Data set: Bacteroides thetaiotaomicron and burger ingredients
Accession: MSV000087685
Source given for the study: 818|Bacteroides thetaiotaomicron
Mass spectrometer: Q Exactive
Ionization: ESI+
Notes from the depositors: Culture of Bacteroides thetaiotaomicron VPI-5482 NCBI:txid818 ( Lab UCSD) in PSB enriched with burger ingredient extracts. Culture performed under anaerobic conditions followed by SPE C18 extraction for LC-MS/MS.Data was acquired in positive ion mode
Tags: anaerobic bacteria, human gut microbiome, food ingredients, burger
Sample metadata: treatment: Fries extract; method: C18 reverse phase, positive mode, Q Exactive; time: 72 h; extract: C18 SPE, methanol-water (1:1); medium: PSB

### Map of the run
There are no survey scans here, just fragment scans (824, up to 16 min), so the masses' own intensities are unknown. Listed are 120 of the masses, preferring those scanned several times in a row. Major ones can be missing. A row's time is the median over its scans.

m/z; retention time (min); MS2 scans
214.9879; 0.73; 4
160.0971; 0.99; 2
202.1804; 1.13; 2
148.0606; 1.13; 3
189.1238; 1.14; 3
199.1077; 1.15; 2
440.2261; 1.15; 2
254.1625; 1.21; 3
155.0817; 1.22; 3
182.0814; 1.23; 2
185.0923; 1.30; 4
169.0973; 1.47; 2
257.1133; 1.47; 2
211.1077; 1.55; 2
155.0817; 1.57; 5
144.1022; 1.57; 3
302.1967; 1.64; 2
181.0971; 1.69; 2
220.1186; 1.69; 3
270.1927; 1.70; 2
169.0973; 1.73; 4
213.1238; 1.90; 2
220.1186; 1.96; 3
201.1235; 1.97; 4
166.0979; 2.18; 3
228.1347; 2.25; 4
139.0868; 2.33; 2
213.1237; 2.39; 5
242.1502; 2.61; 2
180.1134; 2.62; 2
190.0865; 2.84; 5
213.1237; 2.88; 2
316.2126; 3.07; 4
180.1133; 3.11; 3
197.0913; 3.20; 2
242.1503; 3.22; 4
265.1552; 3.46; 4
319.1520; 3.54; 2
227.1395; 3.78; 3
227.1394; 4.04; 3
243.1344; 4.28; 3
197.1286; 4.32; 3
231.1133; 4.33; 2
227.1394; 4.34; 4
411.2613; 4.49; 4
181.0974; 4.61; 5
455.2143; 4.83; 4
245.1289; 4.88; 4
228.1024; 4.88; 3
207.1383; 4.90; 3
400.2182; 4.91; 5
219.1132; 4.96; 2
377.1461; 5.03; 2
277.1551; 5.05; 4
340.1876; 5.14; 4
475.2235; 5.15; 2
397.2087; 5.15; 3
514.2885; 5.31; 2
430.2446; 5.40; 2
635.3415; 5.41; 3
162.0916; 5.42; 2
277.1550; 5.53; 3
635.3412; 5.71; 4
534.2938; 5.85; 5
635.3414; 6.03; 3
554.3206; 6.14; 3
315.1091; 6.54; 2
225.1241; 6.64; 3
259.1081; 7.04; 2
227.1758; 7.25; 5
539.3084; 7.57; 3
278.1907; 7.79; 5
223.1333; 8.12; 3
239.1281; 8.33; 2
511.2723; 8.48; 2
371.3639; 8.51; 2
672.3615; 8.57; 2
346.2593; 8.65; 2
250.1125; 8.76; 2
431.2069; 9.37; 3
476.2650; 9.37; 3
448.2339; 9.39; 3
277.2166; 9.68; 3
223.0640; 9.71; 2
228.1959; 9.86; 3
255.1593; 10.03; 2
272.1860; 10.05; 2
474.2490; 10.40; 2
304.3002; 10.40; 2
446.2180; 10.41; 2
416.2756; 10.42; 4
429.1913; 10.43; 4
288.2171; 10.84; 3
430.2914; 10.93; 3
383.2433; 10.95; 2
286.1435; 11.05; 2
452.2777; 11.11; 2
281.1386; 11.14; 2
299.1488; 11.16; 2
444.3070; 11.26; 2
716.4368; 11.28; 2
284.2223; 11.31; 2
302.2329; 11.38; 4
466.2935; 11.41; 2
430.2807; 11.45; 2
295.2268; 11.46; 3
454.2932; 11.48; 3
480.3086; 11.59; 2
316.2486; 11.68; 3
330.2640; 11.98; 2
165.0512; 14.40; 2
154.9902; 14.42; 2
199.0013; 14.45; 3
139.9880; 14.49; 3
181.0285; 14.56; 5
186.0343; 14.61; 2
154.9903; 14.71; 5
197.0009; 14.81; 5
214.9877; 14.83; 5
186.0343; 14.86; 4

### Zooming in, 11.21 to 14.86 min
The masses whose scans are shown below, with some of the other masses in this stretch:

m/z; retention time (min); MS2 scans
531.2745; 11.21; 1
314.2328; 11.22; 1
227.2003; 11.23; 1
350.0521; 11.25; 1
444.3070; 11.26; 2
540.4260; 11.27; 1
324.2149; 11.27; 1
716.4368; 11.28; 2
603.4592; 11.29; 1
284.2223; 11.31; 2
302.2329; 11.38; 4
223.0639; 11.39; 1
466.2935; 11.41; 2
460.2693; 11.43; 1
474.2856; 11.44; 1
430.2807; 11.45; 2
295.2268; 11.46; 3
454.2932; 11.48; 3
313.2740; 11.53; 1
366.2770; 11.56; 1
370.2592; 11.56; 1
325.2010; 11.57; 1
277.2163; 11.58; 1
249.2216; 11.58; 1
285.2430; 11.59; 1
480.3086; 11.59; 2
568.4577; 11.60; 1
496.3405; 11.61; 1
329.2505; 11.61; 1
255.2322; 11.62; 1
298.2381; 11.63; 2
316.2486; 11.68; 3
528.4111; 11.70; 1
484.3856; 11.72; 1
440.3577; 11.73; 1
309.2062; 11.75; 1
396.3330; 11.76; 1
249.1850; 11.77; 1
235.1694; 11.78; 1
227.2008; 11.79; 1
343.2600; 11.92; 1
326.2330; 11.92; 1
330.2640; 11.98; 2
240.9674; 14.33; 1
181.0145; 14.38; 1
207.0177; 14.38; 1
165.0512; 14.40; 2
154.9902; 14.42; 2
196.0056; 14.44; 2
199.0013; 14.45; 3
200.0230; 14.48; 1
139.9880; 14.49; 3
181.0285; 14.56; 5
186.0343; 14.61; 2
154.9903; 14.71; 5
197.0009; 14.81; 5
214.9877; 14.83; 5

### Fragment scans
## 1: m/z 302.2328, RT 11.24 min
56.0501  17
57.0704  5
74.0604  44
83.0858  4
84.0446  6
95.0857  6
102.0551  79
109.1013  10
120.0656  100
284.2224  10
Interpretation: Ion formula C16H32NO4+; adduct and structure open. Estimated probability 1.00. Likely class: Carboxylic acids and derivatives.
Peaks:
284.2224 C16H30NO3+
120.0656 C4H10NO3+
109.1013 C8H13+
102.0551 C4H8NO2+
95.0857 C7H11+
84.0446 C4H6NO+
83.0858 C6H11+
74.0604 C3H8NO+
57.0704 C4H9+
56.0501 C3H6N+

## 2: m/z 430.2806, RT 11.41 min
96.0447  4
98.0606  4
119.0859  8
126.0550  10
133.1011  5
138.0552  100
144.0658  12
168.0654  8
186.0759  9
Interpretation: Ion formula C22H40NO7+; adduct and structure open. Estimated probability 0.99. Likely class: Organooxygen compounds.
Structure candidates for C22H41NO8 [M+H-H2O]+, most likely first:
CCCCCCCCCCCC(O)CC(=O)OC1C(O)C(CO)OC(O)C1NC(C)=O 0.09
not listed 0.91
Peaks:
186.0759 C8H12NO4+
168.0654 C8H10NO3+
144.0658 C6H10NO3+
138.0552 C7H8NO2+
133.1011 C10H13+
126.0550 C6H8NO2+
119.0859 C9H11+
98.0606 C5H8NO+
96.0447 C5H6NO+

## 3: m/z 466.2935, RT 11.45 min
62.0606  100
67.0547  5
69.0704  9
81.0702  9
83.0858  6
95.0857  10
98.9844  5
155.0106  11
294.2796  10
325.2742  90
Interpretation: Lipid: LPE 17:1 (C22H44NO7P, [M+H]+).
Peaks:
325.2742 C20H37O3+
294.2796 C19H36NO+
155.0106 C3H8O5P+
98.9844 H4O4P+
95.0857 C7H11+
83.0858 C6H11+
81.0702 C6H9+
69.0704 C5H9+
67.0547 C5H7+
62.0606 C2H8NO+

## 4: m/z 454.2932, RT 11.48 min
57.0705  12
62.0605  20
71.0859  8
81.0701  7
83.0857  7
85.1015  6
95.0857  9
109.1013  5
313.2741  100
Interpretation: lysophosphatidylethanolamine; LPE 16:0; C21H44NO7P; [M+H]+. Branching and the place of the chain on the backbone are not determined.
Peaks:
313.2741 C19H37O3+
109.1013 C8H13+
95.0857 C7H11+
85.1015 C6H13+
83.0857 C6H11+
81.0701 C6H9+
71.0859 C5H11+
62.0605 C2H8NO+
57.0705 C4H9+

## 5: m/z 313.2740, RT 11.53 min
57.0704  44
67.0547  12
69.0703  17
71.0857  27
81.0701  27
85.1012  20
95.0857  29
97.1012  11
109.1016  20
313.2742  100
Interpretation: Ion formula C19H37O3+; adduct and structure open. Estimated probability 1.00. Likely class: Glycerolipids. May be an in-source fragment.
Peaks:
313.2742 C19H37O3+ (precursor)
109.1016 C8H13+
97.1012 C7H13+
95.0857 C7H11+
85.1012 C6H13+
81.0701 C6H9+
71.0857 C5H11+
69.0703 C5H9+
67.0547 C5H7+
57.0704 C4H9+

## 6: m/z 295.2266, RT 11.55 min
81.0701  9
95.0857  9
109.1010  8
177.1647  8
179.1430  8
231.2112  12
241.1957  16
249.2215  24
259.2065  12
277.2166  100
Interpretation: Ion formula C18H31O3+; adduct and structure open. Estimated probability 1.00.
Peaks:
277.2166 C18H29O2+
259.2065 C18H27O+
249.2215 C17H29O+
241.1957 C18H25+
231.2112 C17H27+
179.1430 C12H19O+
177.1647 C13H21+
109.1010 C8H13+
95.0857 C7H11+
81.0701 C6H9+

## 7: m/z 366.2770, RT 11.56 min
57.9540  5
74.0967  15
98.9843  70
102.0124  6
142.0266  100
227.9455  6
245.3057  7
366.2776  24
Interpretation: Likely formula C18H40NO4P ([M+H]+, ion C18H41NO4P+). Estimated probability 0.98. Likely class: Organic phosphoric acids and derivatives.
Structure candidates for C18H40NO4P [M+H]+, most likely first:
2-aminoethyl hexadecyl hydrogen phosphate, CCCCCCCCCCCCCCCCOP(=O)(O)OCCN 0.21
not listed 0.79
Peaks:
366.2776 C18H41NO4P+ (precursor)
142.0266 C2H9NO4P+
98.9843 H4O4P+
74.0967 C4H12N+

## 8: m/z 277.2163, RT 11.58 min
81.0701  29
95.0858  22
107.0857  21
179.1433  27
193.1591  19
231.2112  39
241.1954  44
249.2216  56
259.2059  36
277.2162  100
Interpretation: Ion formula C18H29O2+; adduct and structure open. Estimated probability 1.00.
Peaks:
277.2162 C18H29O2+ (precursor)
259.2059 C18H27O+
249.2216 C17H29O+
241.1954 C18H25+
231.2112 C17H27+
193.1591 C13H21O+
179.1433 C12H19O+
107.0857 C8H11+
95.0858 C7H11+
81.0701 C6H9+

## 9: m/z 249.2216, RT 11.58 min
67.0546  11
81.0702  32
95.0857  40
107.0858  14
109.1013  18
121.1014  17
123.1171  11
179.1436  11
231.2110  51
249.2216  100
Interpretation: Ion formula C17H29O+; adduct and structure open. Estimated probability 1.00.
Peaks:
249.2216 C17H29O+ (precursor)
231.2110 C17H27+
179.1436 C12H19O+
123.1171 C9H15+
121.1014 C9H13+
109.1013 C8H13+
107.0858 C8H11+
95.0857 C7H11+
81.0702 C6H9+
67.0546 C5H7+

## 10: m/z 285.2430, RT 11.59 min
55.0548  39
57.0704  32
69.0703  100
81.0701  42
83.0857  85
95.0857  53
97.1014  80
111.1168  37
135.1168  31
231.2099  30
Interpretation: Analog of Methyl 12-hydroxyoctadecanoate (CCCCCCC(O)CCCCCCCCCCC(=O)OC); mass difference -30.0470, -C2H6. Ion C17H33O3+, neutral C17H32O3. The formula is firmer than the structure.
Peaks:
135.1168 C10H15+
111.1168 C8H15+
97.1014 C7H13+
95.0857 C7H11+
83.0857 C6H11+
81.0701 C6H9+
69.0703 C5H9+
57.0704 C4H9+
55.0548 C4H7+

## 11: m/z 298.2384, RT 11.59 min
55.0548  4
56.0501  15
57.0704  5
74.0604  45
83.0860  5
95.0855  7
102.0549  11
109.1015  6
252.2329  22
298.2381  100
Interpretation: Ion formula C17H32NO3+; adduct and structure open. Estimated probability 1.00. Likely class: Carboxylic acids and derivatives.
Peaks:
298.2381 C17H32NO3+ (precursor)
252.2329 C16H30NO+
109.1015 C8H13+
102.0549 C4H8NO2+
95.0855 C7H11+
83.0860 C6H11+
74.0604 C3H8NO+
57.0704 C4H9+
56.0501 C3H6N+
55.0548 C4H7+

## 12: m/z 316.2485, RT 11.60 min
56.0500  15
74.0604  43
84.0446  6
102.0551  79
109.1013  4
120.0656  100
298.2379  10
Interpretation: Ion formula C17H34NO4+; adduct and structure open. Estimated probability 1.00. Likely class: Carboxylic acids and derivatives.
Peaks:
298.2379 C17H32NO3+
120.0656 C4H10NO3+
109.1013 C8H13+
102.0551 C4H8NO2+
84.0446 C4H6NO+
74.0604 C3H8NO+
56.0500 C3H6N+

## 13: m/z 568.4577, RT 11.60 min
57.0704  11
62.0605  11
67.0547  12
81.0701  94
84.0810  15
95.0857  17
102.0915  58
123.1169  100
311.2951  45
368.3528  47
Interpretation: Ion formula C33H62NO6+; adduct and structure open. Estimated probability 0.99. Likely class: Fatty Acyls.
Peaks:
368.3528 C23H46NO2+
311.2951 C20H39O2+
123.1169 C9H15+
102.0915 C5H12NO+
95.0857 C7H11+
84.0810 C5H10N+
81.0701 C6H9+
67.0547 C5H7+
62.0605 C2H8NO+
57.0704 C4H9+

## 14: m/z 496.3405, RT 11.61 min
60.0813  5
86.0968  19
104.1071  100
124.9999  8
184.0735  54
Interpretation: [M+H]+ of LPC 16:0, C24H50NO7P (rule-based lipid annotation).
Peaks:
184.0735 C5H15NO4P+
124.9999 C2H6O4P+
104.1071 C5H14NO+
86.0968 C5H12N+
60.0813 C3H10N+

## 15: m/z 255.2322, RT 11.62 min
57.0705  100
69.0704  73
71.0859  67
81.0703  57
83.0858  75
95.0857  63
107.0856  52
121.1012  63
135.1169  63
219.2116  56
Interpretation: Ion formula C16H31O2+; adduct and structure open. Estimated probability 1.00. Likely class: Fatty Acyls.
Peaks:
219.2116 C16H27+
135.1169 C10H15+
121.1012 C9H13+
107.0856 C8H11+
95.0857 C7H11+
83.0858 C6H11+
81.0703 C6H9+
71.0859 C5H11+
69.0704 C5H9+
57.0705 C4H9+

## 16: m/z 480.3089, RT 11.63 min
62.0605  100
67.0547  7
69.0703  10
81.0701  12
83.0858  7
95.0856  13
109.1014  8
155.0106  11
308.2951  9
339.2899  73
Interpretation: LPE 18:1, C23H46NO7P, [M+H]+; lysophosphatidylethanolamine by its class-specific fragments.
Peaks:
339.2899 C21H39O3+
308.2951 C20H38NO+
155.0106 C3H8O5P+
109.1014 C8H13+
95.0856 C7H11+
83.0858 C6H11+
81.0701 C6H9+
69.0703 C5H9+
67.0547 C5H7+
62.0605 C2H8NO+

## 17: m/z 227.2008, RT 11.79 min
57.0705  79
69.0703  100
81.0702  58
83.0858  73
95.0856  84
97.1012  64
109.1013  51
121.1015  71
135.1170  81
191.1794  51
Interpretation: Ion formula C14H27O2+; adduct and structure open. Estimated probability 1.00.
Peaks:
191.1794 C14H23+
121.1015 C9H13+
109.1013 C8H13+
97.1012 C7H13+
95.0856 C7H11+
83.0858 C6H11+
81.0702 C6H9+
69.0703 C5H9+
57.0705 C4H9+

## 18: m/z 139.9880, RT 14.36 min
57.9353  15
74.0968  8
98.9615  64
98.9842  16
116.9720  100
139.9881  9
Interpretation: Reads as inorganic or metal-containing ion. Estimated probability 0.80.

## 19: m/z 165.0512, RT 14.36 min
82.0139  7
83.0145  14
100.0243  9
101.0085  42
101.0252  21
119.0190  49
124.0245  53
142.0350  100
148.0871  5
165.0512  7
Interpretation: Likely magnesium adduct ion: MgC6H9N2O2+. Estimated probability 0.80.

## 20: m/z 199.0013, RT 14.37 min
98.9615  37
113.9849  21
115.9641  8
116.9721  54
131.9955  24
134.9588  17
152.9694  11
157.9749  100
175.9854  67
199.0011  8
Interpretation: Reads as inorganic or metal-containing ion. Estimated probability 0.80.

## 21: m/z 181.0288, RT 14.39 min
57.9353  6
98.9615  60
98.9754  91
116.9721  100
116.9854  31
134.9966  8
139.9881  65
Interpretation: Reads as inorganic or metal-containing ion. Estimated probability 0.80.

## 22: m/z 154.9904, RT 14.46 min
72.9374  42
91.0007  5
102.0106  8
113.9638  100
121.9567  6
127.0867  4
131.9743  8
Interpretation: Reads as inorganic or metal-containing ion. Estimated probability 0.80.

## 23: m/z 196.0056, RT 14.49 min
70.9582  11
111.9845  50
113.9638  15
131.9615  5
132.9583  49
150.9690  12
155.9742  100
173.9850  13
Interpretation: Reads as inorganic or metal-containing ion. Estimated probability 0.80.

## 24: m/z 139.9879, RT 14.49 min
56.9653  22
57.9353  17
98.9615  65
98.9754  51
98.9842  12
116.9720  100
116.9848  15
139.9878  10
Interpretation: Reads as inorganic or metal-containing ion. Estimated probability 0.80.

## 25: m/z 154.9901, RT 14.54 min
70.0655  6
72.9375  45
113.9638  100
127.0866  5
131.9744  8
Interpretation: Reads as inorganic or metal-containing ion. Estimated probability 0.80.

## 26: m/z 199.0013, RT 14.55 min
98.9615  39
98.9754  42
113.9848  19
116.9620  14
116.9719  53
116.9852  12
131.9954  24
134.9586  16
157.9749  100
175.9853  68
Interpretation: Reads as inorganic or metal-containing ion. Estimated probability 0.80.

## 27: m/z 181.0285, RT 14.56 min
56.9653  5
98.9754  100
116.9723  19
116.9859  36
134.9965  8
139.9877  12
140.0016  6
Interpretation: Reads as inorganic or metal-containing ion. Estimated probability 0.80.

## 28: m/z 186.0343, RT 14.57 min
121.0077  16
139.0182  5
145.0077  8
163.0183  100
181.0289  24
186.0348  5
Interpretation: Reads as metal adduct ion. Estimated probability 0.63.

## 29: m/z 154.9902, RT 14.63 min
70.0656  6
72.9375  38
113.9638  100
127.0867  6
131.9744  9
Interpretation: Reads as inorganic or metal-containing ion. Estimated probability 0.80.

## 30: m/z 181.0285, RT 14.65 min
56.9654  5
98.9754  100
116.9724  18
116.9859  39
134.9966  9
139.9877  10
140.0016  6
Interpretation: Reads as inorganic or metal-containing ion. Estimated probability 0.80.

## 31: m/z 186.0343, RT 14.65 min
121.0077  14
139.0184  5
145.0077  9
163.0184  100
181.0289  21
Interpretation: Reads as metal adduct ion. Estimated probability 0.63.

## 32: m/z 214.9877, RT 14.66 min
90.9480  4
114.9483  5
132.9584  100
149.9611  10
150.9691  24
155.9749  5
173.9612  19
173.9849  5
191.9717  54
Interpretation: Reads as inorganic or metal-containing ion. Estimated probability 0.80.

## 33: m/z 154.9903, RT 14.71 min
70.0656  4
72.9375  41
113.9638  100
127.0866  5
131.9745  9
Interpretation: Reads as inorganic or metal-containing ion. Estimated probability 0.80.

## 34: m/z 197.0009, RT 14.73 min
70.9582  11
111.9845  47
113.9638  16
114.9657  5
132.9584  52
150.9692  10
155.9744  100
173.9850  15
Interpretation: Reads as inorganic or metal-containing ion. Estimated probability 0.80.

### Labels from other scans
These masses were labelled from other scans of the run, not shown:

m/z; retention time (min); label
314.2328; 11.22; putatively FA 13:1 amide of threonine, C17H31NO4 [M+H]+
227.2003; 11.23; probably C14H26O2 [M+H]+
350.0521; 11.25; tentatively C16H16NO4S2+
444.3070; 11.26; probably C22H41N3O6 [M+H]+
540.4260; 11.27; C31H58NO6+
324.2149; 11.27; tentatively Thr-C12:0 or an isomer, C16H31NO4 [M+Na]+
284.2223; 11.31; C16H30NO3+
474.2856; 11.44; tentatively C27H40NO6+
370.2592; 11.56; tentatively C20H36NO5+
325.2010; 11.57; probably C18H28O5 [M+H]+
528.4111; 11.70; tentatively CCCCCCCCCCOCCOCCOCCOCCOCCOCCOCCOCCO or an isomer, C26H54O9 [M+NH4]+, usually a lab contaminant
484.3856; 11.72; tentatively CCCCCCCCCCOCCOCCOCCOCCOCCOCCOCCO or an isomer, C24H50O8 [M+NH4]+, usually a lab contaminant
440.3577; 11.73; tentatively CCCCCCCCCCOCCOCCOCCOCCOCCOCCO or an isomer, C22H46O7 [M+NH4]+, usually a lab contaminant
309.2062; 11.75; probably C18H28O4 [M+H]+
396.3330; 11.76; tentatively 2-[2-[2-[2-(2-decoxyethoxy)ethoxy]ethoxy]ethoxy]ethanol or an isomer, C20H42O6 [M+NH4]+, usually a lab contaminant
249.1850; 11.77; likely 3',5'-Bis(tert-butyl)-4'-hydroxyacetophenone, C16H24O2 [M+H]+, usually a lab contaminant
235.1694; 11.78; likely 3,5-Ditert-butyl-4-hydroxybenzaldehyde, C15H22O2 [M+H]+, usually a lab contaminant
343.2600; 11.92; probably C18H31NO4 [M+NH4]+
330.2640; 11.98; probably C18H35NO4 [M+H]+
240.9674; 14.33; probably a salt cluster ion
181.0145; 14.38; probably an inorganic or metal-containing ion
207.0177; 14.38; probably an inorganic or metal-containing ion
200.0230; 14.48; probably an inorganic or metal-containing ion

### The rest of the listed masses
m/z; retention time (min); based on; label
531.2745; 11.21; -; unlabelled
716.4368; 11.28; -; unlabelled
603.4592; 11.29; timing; probably [2M+H]+ of the molecule that gives 324.2149 (tentatively Thr-C12:0 or an isomer)
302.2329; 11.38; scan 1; C16H32NO4+
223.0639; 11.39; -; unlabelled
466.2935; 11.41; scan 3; LPE 17:1, C22H44NO7P [M+H]+
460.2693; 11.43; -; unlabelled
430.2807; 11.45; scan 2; C22H40NO7+
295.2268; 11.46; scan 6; C18H31O3+
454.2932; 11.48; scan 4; LPE 16:0, C21H44NO7P [M+H]+
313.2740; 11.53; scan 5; C19H37O3+
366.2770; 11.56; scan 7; probably C18H40NO4P [M+H]+
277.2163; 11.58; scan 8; C18H29O2+
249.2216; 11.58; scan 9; C17H29O+
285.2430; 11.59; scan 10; C17H33O3+
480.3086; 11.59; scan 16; LPE 18:1, C23H46NO7P [M+H]+
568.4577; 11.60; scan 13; C33H62NO6+
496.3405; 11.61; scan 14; LPC 16:0, C24H50NO7P [M+H]+
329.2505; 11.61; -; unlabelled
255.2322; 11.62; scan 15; C16H31O2+
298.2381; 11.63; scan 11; C17H32NO3+
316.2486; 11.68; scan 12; C17H34NO4+
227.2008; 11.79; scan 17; C14H27O2+
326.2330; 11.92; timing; probably [M+H]+ of the molecule that gives 343.2600 (C18H31NO4)
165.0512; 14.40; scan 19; probably a magnesium adduct ion
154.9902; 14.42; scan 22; probably an inorganic or metal-containing ion
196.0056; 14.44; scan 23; probably an inorganic or metal-containing ion
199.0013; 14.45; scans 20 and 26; probably an inorganic or metal-containing ion
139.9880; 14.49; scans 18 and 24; probably an inorganic or metal-containing ion
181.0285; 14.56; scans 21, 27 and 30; probably an inorganic or metal-containing ion
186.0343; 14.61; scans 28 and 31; probably a metal adduct ion
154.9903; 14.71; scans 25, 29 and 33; probably an inorganic or metal-containing ion
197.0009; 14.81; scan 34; probably an inorganic or metal-containing ion
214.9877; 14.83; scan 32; probably an inorganic or metal-containing ion

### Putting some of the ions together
- At 11.27 min, 2 masses probably come from one molecule, tentatively Thr-C12:0 or an isomer (C16H31NO4): 324.2149 [M+Na]+ and 603.4592 [2M+H]+.
- At 11.92 min, 2 masses probably come from one molecule, C18H31NO4: 343.2600 [M+NH4]+ and 326.2330 [M+H]+.